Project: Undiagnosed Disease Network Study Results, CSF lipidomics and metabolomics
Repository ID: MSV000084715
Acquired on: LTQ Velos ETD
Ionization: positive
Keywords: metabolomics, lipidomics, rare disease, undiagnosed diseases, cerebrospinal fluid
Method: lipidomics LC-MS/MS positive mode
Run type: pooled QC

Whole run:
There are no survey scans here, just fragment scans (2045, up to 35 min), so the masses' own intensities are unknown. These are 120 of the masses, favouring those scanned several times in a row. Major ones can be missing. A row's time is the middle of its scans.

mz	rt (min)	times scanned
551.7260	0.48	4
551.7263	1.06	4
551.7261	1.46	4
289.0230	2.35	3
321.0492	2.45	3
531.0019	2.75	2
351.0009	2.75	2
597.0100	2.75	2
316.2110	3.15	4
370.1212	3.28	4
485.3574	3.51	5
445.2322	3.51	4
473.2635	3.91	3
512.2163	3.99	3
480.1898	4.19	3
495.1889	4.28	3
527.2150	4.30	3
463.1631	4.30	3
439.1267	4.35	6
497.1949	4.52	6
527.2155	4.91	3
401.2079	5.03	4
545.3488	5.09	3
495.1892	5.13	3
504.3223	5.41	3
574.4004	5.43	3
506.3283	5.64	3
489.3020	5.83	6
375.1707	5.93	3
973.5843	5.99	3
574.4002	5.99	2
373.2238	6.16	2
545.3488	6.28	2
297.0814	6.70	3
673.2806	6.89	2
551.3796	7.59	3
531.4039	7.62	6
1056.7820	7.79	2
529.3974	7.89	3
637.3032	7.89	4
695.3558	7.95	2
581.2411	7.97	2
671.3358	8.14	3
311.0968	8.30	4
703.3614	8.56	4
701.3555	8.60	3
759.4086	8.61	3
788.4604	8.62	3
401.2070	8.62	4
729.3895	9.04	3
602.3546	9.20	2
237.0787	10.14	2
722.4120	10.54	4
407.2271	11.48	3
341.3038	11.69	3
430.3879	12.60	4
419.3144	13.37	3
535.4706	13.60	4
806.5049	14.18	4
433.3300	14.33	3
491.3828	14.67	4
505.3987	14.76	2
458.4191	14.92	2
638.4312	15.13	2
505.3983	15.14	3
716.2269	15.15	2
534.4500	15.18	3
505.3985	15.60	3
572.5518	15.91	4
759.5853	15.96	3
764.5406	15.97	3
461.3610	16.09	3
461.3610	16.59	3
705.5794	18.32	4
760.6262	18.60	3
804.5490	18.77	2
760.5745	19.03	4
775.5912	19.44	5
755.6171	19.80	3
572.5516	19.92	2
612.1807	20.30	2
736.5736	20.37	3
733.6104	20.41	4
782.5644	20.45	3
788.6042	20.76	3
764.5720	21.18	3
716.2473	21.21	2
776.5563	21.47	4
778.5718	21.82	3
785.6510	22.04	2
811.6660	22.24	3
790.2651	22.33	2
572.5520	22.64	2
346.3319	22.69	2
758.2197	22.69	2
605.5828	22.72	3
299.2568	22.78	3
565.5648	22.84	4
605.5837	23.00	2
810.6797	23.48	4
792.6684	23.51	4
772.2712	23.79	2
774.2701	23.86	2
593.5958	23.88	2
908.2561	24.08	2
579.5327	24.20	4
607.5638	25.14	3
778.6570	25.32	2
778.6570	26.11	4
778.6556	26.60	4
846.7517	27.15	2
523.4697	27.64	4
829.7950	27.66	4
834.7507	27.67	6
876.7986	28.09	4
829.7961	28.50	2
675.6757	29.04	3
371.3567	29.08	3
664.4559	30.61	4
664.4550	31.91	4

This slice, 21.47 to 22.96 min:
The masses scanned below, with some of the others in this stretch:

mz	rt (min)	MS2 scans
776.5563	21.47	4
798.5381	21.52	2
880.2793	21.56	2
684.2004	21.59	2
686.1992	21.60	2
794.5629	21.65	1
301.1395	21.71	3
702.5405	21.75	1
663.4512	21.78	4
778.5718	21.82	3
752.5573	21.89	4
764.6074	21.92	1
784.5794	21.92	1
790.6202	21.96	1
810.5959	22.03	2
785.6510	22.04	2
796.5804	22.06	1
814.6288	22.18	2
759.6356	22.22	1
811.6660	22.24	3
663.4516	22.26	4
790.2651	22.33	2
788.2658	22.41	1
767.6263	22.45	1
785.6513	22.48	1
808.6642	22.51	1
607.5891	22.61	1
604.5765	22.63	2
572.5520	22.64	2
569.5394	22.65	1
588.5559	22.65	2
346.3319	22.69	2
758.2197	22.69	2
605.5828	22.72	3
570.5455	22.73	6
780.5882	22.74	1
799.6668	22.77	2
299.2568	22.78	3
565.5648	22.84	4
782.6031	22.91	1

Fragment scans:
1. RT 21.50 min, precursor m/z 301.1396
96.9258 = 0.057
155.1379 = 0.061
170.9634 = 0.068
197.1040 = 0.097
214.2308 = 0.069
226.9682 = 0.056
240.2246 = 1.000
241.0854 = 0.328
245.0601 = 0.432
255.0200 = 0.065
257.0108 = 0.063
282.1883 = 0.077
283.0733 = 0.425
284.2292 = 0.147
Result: Ion formula probably C16H22NaO4+. A better scan would help confirm this.

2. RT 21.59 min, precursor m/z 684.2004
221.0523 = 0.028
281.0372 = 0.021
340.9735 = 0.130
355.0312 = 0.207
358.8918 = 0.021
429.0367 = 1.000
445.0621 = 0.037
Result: Reads as siloxane background ion. A better scan would help confirm this.

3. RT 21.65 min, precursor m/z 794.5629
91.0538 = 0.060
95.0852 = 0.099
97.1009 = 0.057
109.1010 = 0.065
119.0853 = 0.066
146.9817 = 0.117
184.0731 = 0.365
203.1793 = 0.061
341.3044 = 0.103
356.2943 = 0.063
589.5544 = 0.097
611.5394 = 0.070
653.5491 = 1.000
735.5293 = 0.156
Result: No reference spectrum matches. No confident formula. Low-mass fragments fit 119.0853 C9H11+, 109.1010 C8H13+, 97.1009 C7H13+, 95.0852 C7H11+, 91.0538 C7H7+.

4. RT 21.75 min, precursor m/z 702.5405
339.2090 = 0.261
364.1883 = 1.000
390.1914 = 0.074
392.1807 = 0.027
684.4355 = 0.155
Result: Ion formula probably C39H77NO7P+.
Assigned peaks:
- 364.1883 = C16H31NO6P+

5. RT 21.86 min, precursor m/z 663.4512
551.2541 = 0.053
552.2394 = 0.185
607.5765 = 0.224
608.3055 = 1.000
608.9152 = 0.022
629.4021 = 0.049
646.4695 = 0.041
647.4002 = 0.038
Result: Composition C42H64O4P+; not identified further. A better scan would help confirm this. Some main peaks are unassigned, so the spectrum may be mixed.

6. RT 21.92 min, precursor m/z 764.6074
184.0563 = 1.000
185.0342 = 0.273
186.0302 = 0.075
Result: Ion formula probably C42H85NO8P+. What was isolated is the M+2 isotope of that ion.

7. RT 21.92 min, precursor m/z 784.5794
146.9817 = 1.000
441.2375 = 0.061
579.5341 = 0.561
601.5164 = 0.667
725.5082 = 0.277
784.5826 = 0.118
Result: Ion formula probably C42H84NNaO8P+. Class: Glycerophospholipids.
Assigned peaks:
- 784.5826 = C42H84NNaO8P+ precursor
- 725.5082 = C39H75NaO8P+
- 579.5341 = C37H71O4+
- 441.2375 = C21H39NaO6P+
- 146.9817 = C2H5NaO4P+

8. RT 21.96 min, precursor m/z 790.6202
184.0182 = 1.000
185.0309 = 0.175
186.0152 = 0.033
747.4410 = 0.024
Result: Ion formula probably C44H87NO8P+. What was isolated is the M+2 isotope of that ion.

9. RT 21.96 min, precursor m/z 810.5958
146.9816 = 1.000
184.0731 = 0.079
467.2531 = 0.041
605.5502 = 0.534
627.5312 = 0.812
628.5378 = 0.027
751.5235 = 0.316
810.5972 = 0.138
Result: Composition C44H86NNaO8P+; not identified further. A better scan would help confirm this.
Assigned peaks:
- 810.5972 = C44H86NNaO8P+ precursor
- 751.5235 = C41H77NaO8P+
- 605.5502 = C39H73O4+
- 467.2531 = C23H41NaO6P+
- 146.9816 = C2H5NaO4P+

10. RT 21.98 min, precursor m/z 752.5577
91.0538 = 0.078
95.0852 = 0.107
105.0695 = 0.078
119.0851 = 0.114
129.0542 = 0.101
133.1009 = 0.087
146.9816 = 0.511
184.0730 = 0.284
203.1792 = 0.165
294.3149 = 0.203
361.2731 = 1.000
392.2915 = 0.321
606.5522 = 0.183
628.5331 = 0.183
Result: Composition C43H79NO7P+; not identified further. Class: Glycerophospholipids.
Assigned peaks:
- 392.2915 = C20H43NO4P+
- 361.2731 = C23H37O3+
- 294.3149 = C20H40N+
- 203.1792 = C15H23+
- 184.0730 = C5H15NO4P+
- 133.1009 = C10H13+
- 129.0542 = C6H9O3+
- 119.0851 = C9H11+
- 105.0695 = C8H9+
- 95.0852 = C7H11+
- 91.0538 = C7H7+

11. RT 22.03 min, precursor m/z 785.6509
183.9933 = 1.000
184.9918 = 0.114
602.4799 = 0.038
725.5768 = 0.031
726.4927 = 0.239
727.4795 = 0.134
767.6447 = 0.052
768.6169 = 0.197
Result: Ion formula probably C45H90N2O6P+. A better scan would help confirm this.

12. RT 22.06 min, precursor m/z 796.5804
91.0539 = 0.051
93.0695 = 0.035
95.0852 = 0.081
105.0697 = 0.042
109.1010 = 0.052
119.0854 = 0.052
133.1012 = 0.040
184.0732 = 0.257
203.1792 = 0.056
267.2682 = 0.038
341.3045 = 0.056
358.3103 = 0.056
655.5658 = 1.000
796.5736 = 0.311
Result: Composition C45H83NO8P+; not identified further.
Assigned peaks:
- 655.5658 = C43H75O4+
- 358.3103 = C24H40NO+
- 341.3045 = C21H41O3+
- 203.1792 = C15H23+
- 184.0732 = C5H15NO4P+
- 133.1012 = C10H13+
- 119.0854 = C9H11+
- 109.1010 = C8H13+
- 105.0697 = C8H9+
- 95.0852 = C7H11+
- 91.0539 = C7H7+

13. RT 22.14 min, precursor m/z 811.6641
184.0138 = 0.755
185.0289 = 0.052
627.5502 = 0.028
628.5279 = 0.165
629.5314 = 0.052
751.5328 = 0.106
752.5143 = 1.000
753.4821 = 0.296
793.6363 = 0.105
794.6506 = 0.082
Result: Ion formula probably C47H92N2O6P+. A better scan would help confirm this. Some main peaks are unassigned, so the spectrum may be mixed.

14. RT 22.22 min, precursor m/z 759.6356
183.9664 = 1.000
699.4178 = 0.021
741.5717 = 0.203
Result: Ion formula probably C43H88N2O6P+.

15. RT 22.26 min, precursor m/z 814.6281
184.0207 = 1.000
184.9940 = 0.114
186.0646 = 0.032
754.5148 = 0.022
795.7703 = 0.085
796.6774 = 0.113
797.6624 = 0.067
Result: Ion formula probably C46H89NO8P+. A better scan would help confirm this.

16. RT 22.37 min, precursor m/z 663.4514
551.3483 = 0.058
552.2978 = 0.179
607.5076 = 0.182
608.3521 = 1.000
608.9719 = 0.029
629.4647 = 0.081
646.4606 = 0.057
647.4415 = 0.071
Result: Composition C42H64O4P+; not identified further. A better scan would help confirm this. Some main peaks are unassigned, so the spectrum may be mixed.

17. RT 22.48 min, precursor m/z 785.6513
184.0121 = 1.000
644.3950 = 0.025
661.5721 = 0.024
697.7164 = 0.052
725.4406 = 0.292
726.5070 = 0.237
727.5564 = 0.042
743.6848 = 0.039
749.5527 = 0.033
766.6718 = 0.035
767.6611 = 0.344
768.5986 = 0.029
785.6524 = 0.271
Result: Ion formula probably C45H90N2O6P+.

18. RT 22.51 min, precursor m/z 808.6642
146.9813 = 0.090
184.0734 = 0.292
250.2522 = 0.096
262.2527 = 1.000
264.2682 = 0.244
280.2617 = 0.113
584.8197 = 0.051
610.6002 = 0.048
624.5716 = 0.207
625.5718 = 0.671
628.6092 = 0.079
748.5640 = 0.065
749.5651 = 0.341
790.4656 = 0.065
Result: Ion C48H90NO8+, likely [M+H]+ of C48H89NO8; structure open. A better scan would help confirm this.
Assigned peaks:
- 264.2682 = C18H34N+
- 262.2527 = C18H32N+
- 250.2522 = C17H32N+

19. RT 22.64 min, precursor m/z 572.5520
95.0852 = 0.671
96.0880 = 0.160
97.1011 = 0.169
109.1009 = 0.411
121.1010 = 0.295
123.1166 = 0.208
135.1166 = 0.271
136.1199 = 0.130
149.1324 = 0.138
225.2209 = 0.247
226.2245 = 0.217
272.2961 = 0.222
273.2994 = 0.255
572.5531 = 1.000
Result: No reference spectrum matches. No confident formula. Low-mass fragments fit 149.1324 C11H17+, 135.1166 C10H15+, 123.1166 C9H15+, 121.1010 C9H13+, 109.1009 C8H13+, 97.1011 C7H13+, 95.0852 C7H11+.

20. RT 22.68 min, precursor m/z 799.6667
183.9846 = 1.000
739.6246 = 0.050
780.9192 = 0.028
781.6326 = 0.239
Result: Ion formula probably C46H92N2O6P+. A better scan would help confirm this. Some main peaks are unassigned, so the spectrum may be mixed.

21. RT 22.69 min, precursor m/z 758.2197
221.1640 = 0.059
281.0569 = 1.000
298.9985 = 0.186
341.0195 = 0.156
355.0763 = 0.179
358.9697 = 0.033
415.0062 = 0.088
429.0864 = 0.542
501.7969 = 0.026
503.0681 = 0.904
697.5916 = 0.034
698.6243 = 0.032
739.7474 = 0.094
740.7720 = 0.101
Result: Reads as siloxane background ion. A better scan would help confirm this.

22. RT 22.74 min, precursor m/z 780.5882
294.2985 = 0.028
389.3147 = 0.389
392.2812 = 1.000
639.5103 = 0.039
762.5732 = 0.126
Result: Ion formula probably C45H83NO7P+. A better scan would help confirm this.

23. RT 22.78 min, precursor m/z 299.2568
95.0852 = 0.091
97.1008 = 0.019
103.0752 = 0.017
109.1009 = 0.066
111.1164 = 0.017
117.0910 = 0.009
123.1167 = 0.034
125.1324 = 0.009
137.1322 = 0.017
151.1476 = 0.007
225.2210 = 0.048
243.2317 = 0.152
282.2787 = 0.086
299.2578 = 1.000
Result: Tentatively the lipid MG 15:0 (C18H36O4, [M+H-H2O]+).
Assigned peaks:
- 299.2578 = C18H35O3+ precursor
- 243.2317 = C15H31O2+
- 225.2210 = C15H29O+
- 151.1476 = C11H19+
- 137.1322 = C10H17+
- 125.1324 = C9H17+
- 123.1167 = C9H15+
- 117.0910 = C6H13O2+
- 111.1164 = C8H15+
- 109.1009 = C8H13+
- 103.0752 = C5H11O2+
- 97.1008 = C7H13+
- 95.0852 = C7H11+

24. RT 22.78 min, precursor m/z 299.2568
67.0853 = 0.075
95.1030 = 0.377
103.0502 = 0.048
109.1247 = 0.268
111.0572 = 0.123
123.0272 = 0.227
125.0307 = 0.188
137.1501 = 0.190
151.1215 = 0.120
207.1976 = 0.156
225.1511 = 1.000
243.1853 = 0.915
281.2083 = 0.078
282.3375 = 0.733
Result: Composition C18H35O3+; not identified further. A better scan would help confirm this. Some main peaks are unassigned, so the spectrum may be mixed.

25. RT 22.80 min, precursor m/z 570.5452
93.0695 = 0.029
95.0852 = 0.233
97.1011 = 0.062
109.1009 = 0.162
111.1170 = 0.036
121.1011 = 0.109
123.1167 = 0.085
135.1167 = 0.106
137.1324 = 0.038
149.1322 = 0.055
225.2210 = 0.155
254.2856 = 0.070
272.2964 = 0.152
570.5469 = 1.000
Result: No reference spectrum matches. Candidate ion formulas, none certain: C35H72NO4+, score 0.43. Low-mass fragments fit 149.1322 C11H17+, 137.1324 C10H17+, 135.1167 C10H15+, 123.1167 C9H15+, 121.1011 C9H13+, 111.1170 C8H15+, 109.1009 C8H13+, 97.1011 C7H13+, 95.0852 C7H11+, 93.0695 C7H9+.

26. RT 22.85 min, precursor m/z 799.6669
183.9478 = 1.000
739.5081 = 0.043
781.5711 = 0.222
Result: Composition C46H92N2O6P+; not identified further. A better scan would help confirm this. Some main peaks are unassigned, so the spectrum may be mixed.

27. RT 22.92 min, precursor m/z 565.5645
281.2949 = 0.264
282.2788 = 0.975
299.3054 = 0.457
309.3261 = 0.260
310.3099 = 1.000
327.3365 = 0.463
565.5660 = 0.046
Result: [M+H]+ of C36H72N2O2; probably N-[2-(hexadecanoylamino)ethyl]octadecanamide, CCCCCCCCCCCCCCCCCC(=O)NCCNC(=O)CCCCCCCCCCCCCCC or a near isomer. Class: Fatty Acyls.
Assigned peaks:
- 565.5660 = C36H73N2O2+ precursor
- 327.3365 = C20H43N2O+
- 310.3099 = C20H40NO+
- 309.3261 = C20H41N2+
- 299.3054 = C18H39N2O+
- 282.2788 = C18H36NO+
- 281.2949 = C18H37N2+

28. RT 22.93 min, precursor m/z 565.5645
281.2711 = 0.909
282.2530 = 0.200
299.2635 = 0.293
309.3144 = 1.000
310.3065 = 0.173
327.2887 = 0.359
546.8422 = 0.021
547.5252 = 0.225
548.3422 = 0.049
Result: Tentatively N-[2-(hexadecanoylamino)ethyl]octadecanamide, CCCCCCCCCCCCCCCCCC(=O)NCCNC(=O)CCCCCCCCCCCCCCC or a related isomer (C36H72N2O2, [M+H]+). A better scan would help confirm this.
Assigned peaks:
- 309.3144 = C21H41O+

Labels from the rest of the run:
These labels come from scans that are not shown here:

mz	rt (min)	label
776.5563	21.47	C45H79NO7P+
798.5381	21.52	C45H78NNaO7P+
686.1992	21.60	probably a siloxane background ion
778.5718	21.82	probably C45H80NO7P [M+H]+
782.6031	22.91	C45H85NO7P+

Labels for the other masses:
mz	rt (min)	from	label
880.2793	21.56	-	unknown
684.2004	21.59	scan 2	probably a siloxane background ion
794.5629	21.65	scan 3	unknown
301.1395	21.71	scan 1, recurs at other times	tentatively C16H22NaO4+ (perhaps background, or a peak's tail)
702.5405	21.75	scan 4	tentatively C39H77NO7P+
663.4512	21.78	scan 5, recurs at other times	probably C42H64O4P+ (the spectrum may be mixed) (perhaps background, or a peak's tail)
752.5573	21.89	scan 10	C43H79NO7P+
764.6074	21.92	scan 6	perhaps an isotope peak of C42H85NO8P+
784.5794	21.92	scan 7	tentatively C42H84NNaO8P+
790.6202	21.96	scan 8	perhaps an isotope peak of C44H87NO8P+
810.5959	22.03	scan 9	probably C44H86NNaO8P+
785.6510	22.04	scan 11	tentatively C45H90N2O6P+
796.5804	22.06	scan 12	C45H83NO8P+
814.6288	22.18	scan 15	tentatively C46H89NO8P+
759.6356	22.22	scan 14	tentatively C43H88N2O6P+
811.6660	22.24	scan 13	tentatively C47H92N2O6P+ (the spectrum may be mixed)
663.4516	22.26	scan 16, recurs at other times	probably C42H64O4P+ (the spectrum may be mixed) (perhaps background, or a peak's tail)
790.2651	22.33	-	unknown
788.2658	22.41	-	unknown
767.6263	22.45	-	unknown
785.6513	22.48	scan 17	tentatively C45H90N2O6P+
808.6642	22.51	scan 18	probably C48H89NO8 [M+H]+
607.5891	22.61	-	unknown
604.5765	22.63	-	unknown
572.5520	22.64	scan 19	unknown
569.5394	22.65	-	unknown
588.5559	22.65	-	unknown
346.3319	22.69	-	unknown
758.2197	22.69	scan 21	probably a siloxane background ion
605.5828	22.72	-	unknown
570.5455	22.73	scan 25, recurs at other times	unknown (perhaps background, or a peak's tail)
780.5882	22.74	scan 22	tentatively C45H83NO7P+
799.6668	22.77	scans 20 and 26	tentatively C46H92N2O6P+ (the spectrum may be mixed)
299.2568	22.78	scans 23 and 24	tentatively MG 15:0, C18H36O4 [M+H-H2O]+
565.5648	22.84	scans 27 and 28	likely N-[2-(hexadecanoylamino)ethyl]octadecanamide or an isomer, C36H72N2O2 [M+H]+, usually a lab contaminant